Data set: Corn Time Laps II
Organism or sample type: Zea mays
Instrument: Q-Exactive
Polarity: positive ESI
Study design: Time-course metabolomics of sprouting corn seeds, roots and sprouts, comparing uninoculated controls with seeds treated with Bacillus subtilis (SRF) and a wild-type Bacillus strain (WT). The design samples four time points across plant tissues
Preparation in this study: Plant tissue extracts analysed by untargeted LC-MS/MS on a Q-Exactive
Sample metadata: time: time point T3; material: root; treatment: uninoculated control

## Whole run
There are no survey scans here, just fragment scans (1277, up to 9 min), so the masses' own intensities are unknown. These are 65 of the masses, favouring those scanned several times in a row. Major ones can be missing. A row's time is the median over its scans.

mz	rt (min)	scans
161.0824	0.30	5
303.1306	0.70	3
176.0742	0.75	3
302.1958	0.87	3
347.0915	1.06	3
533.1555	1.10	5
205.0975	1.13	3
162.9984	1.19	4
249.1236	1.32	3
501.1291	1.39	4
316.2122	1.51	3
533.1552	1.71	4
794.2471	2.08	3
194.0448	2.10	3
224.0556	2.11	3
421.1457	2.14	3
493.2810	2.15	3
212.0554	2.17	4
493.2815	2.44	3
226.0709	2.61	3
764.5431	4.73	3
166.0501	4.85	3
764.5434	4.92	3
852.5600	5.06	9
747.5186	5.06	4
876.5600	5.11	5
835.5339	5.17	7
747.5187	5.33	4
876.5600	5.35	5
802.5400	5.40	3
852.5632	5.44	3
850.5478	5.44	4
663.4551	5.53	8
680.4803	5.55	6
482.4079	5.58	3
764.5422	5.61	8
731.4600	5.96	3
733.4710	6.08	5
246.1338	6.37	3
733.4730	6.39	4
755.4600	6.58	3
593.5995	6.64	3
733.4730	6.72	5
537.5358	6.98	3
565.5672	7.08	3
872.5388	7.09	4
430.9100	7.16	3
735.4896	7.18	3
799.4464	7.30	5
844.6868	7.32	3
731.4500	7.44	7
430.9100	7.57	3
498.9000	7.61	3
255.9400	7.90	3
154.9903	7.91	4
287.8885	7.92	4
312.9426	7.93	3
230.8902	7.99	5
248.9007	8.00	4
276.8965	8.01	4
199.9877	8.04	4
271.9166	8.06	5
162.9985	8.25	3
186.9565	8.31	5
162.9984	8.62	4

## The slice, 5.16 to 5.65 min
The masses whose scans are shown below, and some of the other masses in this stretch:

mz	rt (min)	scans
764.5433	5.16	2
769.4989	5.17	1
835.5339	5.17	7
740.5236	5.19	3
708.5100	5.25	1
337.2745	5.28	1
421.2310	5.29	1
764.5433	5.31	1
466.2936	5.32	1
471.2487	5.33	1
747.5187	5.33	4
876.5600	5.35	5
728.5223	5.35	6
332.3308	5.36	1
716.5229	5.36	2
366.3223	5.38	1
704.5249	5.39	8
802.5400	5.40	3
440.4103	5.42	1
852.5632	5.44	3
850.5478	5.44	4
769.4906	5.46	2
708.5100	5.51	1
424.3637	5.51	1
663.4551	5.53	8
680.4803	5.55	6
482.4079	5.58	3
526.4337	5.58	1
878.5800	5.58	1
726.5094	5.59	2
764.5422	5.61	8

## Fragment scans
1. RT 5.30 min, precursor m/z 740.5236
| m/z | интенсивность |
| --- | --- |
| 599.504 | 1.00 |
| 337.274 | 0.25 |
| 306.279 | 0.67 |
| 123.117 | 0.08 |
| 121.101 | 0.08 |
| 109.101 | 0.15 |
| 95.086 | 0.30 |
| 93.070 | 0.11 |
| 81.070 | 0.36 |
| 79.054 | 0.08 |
PE 36:4, C41H74NO8P, [M+H]+; phosphatidylethanolamine by its class-specific fragments. Only the total of carbons and double bonds is known.
Peaks:
79.054 C6H7+
81.070 C6H9+
93.070 C7H9+
95.086 C7H11+
109.101 C8H13+
121.101 C9H13+
123.117 C9H15+
306.279 C20H36NO+
337.274 C21H37O3+
599.504 C39H67O4+

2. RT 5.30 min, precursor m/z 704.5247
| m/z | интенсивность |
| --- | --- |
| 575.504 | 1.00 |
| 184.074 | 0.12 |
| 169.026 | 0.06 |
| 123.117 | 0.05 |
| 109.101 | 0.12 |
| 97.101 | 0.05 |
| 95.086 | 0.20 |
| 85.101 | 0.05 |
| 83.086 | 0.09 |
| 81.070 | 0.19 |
The ion is C38H75NO8P+. Confidence 1.00. Likely class: Glycerophospholipids.
Peaks:
81.070 C6H9+
83.086 C6H11+
85.101 C6H13+
95.086 C7H11+
97.101 C7H13+
109.101 C8H13+
123.117 C9H15+
169.026 C4H10O5P+
184.074 C5H15NO4P+
575.504 C37H67O4+

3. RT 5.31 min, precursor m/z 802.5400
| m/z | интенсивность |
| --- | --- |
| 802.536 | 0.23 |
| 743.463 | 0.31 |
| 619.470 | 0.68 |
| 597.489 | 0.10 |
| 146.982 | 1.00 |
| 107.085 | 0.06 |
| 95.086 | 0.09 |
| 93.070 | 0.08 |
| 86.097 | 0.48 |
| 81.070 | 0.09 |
Lipid PC 36:5 (C44H78NO8P, [M+Na]+); chains and positions are not fixed. Confidence 0.94.
Peaks:
81.070 C6H9+
86.097 C5H12N+
93.070 C7H9+
95.086 C7H11+
107.085 C8H11+
146.982 C2H5NaO4P+
597.489 C39H65O4+
743.463 C41H69NaO8P+ (loss of C3H9N)
802.536 C44H78NNaO8P+ (precursor)

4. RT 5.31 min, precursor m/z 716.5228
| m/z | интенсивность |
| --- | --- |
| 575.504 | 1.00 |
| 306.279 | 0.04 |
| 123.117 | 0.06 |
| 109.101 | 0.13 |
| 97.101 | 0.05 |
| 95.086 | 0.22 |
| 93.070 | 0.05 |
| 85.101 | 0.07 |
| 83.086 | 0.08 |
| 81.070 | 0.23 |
PE 34:2, C39H74NO8P, [M+H]+; phosphatidylethanolamine by its class-specific fragments.
Peaks:
81.070 C6H9+
83.086 C6H11+
85.101 C6H13+
93.070 C7H9+
95.086 C7H11+
97.101 C7H13+
109.101 C8H13+
123.117 C9H15+
306.279 C20H36NO+
575.504 C37H67O4+

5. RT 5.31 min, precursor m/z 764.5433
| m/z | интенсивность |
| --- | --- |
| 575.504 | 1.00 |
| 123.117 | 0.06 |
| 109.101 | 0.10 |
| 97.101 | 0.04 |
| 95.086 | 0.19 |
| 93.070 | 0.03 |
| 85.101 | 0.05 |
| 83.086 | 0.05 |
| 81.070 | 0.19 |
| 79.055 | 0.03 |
Level 3: PG 34:2 | C40H75O10P | [M+NH4]+.
Peaks:
81.070 C6H9+
83.086 C6H11+
85.101 C6H13+
95.086 C7H11+
97.101 C7H13+
109.101 C8H13+
123.117 C9H15+
575.504 C37H67O4+

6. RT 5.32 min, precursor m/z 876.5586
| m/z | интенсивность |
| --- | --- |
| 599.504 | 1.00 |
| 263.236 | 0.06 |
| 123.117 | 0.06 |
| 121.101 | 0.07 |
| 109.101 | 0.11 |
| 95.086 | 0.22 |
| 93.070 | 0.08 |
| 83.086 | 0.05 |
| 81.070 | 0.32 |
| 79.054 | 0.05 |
[M+NH4]+ of PI 36:4, C45H79O13P (rule-based lipid annotation).
Peaks:
79.054 C6H7+
81.070 C6H9+
83.086 C6H11+
93.070 C7H9+
95.086 C7H11+
109.101 C8H13+
121.101 C9H13+
123.117 C9H15+
263.236 C18H31O+
599.504 C39H67O4+

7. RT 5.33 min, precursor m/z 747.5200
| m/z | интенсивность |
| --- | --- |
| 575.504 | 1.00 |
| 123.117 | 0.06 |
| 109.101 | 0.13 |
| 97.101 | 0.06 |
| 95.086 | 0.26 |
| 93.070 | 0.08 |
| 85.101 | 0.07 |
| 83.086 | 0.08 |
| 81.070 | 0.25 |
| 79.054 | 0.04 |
Appears at about the same time as scan 5, and the two masses fit one molecule, C40H75O10P, as [M+NH4]+ there and [M+H]+ here. So this ion is probably C40H76O10P+.
Peaks:
79.054 C6H7+
81.070 C6H9+
83.086 C6H11+
85.101 C6H13+
93.070 C7H9+
95.086 C7H11+
97.101 C7H13+
109.101 C8H13+
123.117 C9H15+
575.504 C37H67O4+

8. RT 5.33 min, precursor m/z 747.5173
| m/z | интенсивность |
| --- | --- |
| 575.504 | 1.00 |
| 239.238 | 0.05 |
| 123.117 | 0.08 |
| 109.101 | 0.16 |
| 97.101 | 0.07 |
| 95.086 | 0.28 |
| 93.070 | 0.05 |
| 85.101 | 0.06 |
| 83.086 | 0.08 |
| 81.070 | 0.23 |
Appears at about the same time as scan 5, and together they fit one molecule, C40H75O10P, as [M+NH4]+ there and [M+H]+ here. That would make the ion C40H76O10P+.
Peaks:
81.070 C6H9+
83.086 C6H11+
85.101 C6H13+
93.070 C7H9+
95.086 C7H11+
97.101 C7H13+
109.101 C8H13+
123.117 C9H15+
239.238 C16H31O+
575.504 C37H67O4+

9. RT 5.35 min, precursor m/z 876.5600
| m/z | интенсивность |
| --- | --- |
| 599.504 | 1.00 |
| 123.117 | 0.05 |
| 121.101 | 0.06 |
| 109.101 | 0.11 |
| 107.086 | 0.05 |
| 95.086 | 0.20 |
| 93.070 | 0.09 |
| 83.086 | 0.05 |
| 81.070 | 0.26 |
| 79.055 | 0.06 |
[M+NH4]+ of PI 36:4, C45H79O13P (rule-based lipid annotation).
Peaks:
79.055 C6H7+
81.070 C6H9+
83.086 C6H11+
93.070 C7H9+
95.086 C7H11+
107.086 C8H11+
109.101 C8H13+
121.101 C9H13+
123.117 C9H15+
599.504 C39H67O4+

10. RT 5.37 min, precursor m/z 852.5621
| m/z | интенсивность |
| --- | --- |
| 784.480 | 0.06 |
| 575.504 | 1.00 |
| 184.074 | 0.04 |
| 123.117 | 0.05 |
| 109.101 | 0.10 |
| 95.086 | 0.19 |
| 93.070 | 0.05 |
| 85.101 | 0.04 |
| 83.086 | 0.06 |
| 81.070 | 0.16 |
[M+NH4]+ of PI 34:2, C43H79O13P (rule-based lipid annotation).
Peaks:
81.070 C6H9+
83.086 C6H11+
85.101 C6H13+
93.070 C7H9+
95.086 C7H11+
109.101 C8H13+
123.117 C9H15+
575.504 C37H67O4+

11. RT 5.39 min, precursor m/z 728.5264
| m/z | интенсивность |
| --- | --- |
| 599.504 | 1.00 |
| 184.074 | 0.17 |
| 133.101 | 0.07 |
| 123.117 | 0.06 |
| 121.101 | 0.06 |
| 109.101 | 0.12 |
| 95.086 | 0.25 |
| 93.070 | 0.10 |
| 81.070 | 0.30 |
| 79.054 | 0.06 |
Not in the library, but it fragments like PE 36:4 offset by -12.0000 = -C. That gives C40H74NO8P ([M+H]+). Treat the relationship as a lead only.
Peaks:
79.054 C6H7+
81.070 C6H9+
93.070 C7H9+
95.086 C7H11+
109.101 C8H13+
121.101 C9H13+
123.117 C9H15+
133.101 C10H13+
184.074 C5H15NO4P+
599.504 C39H67O4+

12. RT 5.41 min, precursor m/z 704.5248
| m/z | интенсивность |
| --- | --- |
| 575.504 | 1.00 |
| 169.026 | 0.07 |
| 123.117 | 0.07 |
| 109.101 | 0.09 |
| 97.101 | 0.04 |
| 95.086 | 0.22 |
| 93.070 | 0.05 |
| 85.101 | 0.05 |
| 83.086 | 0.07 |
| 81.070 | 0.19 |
The ion is C38H75NO8P+. Confidence 1.00. Likely class: Glycerophospholipids.
Peaks:
81.070 C6H9+
83.086 C6H11+
85.101 C6H13+
93.070 C7H9+
95.086 C7H11+
97.101 C7H13+
109.101 C8H13+
123.117 C9H15+
169.026 C4H10O5P+
575.504 C37H67O4+

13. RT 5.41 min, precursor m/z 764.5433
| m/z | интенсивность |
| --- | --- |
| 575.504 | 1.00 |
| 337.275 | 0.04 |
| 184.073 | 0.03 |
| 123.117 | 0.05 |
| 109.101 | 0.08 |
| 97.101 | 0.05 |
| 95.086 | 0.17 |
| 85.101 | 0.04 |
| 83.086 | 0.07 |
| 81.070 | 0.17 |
PG 34:2, C40H75O10P, [M+NH4]+; phosphatidylglycerol (or its isomer BMP) by its class-specific fragments. Sum composition; the individual chains are not resolved.
Peaks:
81.070 C6H9+
83.086 C6H11+
85.101 C6H13+
95.086 C7H11+
97.101 C7H13+
109.101 C8H13+
123.117 C9H15+
575.504 C37H67O4+

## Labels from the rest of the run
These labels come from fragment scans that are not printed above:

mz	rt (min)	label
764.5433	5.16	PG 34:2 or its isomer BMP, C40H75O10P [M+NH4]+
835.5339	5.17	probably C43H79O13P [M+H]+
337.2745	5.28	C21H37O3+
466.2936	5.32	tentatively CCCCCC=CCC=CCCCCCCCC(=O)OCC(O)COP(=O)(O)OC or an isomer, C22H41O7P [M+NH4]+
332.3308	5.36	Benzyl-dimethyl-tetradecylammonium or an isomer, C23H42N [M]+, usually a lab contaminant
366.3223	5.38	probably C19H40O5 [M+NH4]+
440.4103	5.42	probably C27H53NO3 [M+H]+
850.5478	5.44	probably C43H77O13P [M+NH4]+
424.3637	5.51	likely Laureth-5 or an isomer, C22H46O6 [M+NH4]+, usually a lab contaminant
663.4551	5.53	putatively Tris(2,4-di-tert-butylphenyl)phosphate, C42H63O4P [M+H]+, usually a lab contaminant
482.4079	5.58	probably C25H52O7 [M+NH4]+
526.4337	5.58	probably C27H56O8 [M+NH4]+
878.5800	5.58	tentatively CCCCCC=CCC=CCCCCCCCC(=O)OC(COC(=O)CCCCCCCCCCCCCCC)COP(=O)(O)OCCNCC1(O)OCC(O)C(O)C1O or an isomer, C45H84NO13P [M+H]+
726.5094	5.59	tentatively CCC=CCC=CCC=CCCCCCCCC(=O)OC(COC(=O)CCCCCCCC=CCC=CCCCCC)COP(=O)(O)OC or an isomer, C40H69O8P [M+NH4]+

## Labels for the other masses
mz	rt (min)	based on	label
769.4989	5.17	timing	probably [M+Na]+ of the molecule that gives 764.5433 (PG 34:2 or its isomer BMP)
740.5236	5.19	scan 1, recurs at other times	PE 36:4, C41H74NO8P [M+H]+ (perhaps background, or a peak's tail)
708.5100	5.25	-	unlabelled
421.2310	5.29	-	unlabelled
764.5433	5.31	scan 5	PG 34:2 or its isomer BMP, C40H75O10P [M+NH4]+
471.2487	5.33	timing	probably [M+Na]+ of the molecule that gives 466.2936 (tentatively CCCCCC=CCC=CCCCCCCCC(=O)OCC(O)COP(=O)(O)OC or an isomer)
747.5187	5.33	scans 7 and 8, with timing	probably [M+H]+ of the molecule that gives 764.5433 (PG 34:2 or its isomer BMP)
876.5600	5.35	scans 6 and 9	PI 36:4, C45H79O13P [M+NH4]+
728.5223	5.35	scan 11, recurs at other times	probably C40H74NO8P [M+H]+ (perhaps background, or a peak's tail)
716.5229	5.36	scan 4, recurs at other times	PE 34:2, C39H74NO8P [M+H]+ (perhaps background, or a peak's tail)
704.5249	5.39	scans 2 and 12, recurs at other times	C38H75NO8P+ (perhaps background, or a peak's tail)
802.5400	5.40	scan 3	PC 36:5, C44H78NO8P [M+Na]+
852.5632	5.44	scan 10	PI 34:2, C43H79O13P [M+NH4]+
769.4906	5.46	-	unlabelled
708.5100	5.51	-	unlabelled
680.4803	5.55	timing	probably [M+NH4]+ of the molecule that gives 663.4551 (putatively Tris(2,4-di-tert-butylphenyl)phosphate), usually a lab contaminant
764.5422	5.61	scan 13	PG 34:2 or its isomer BMP, C40H75O10P [M+NH4]+

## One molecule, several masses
- At 5.16 min, 2 masses probably come from one molecule, PG 34:2 or its isomer BMP (C40H75O10P): 764.5433 [M+NH4]+ and 769.4989 [M+Na]+.
- At 5.31 min, 2 masses probably come from one molecule, PG 34:2 or its isomer BMP (C40H75O10P): 764.5433 [M+NH4]+ and 747.5187 [M+H]+.
- At 5.32 min, 2 masses probably come from one molecule, tentatively CCCCCC=CCC=CCCCCCCCC(=O)OCC(O)COP(=O)(O)OC or an isomer (C22H41O7P): 466.2936 [M+NH4]+ and 471.2487 [M+Na]+.
- At 5.53 min, 2 masses probably come from one molecule, putatively Tris(2,4-di-tert-butylphenyl)phosphate (C42H63O4P), usually a lab contaminant: 663.4551 [M+H]+ and 680.4803 [M+NH4]+.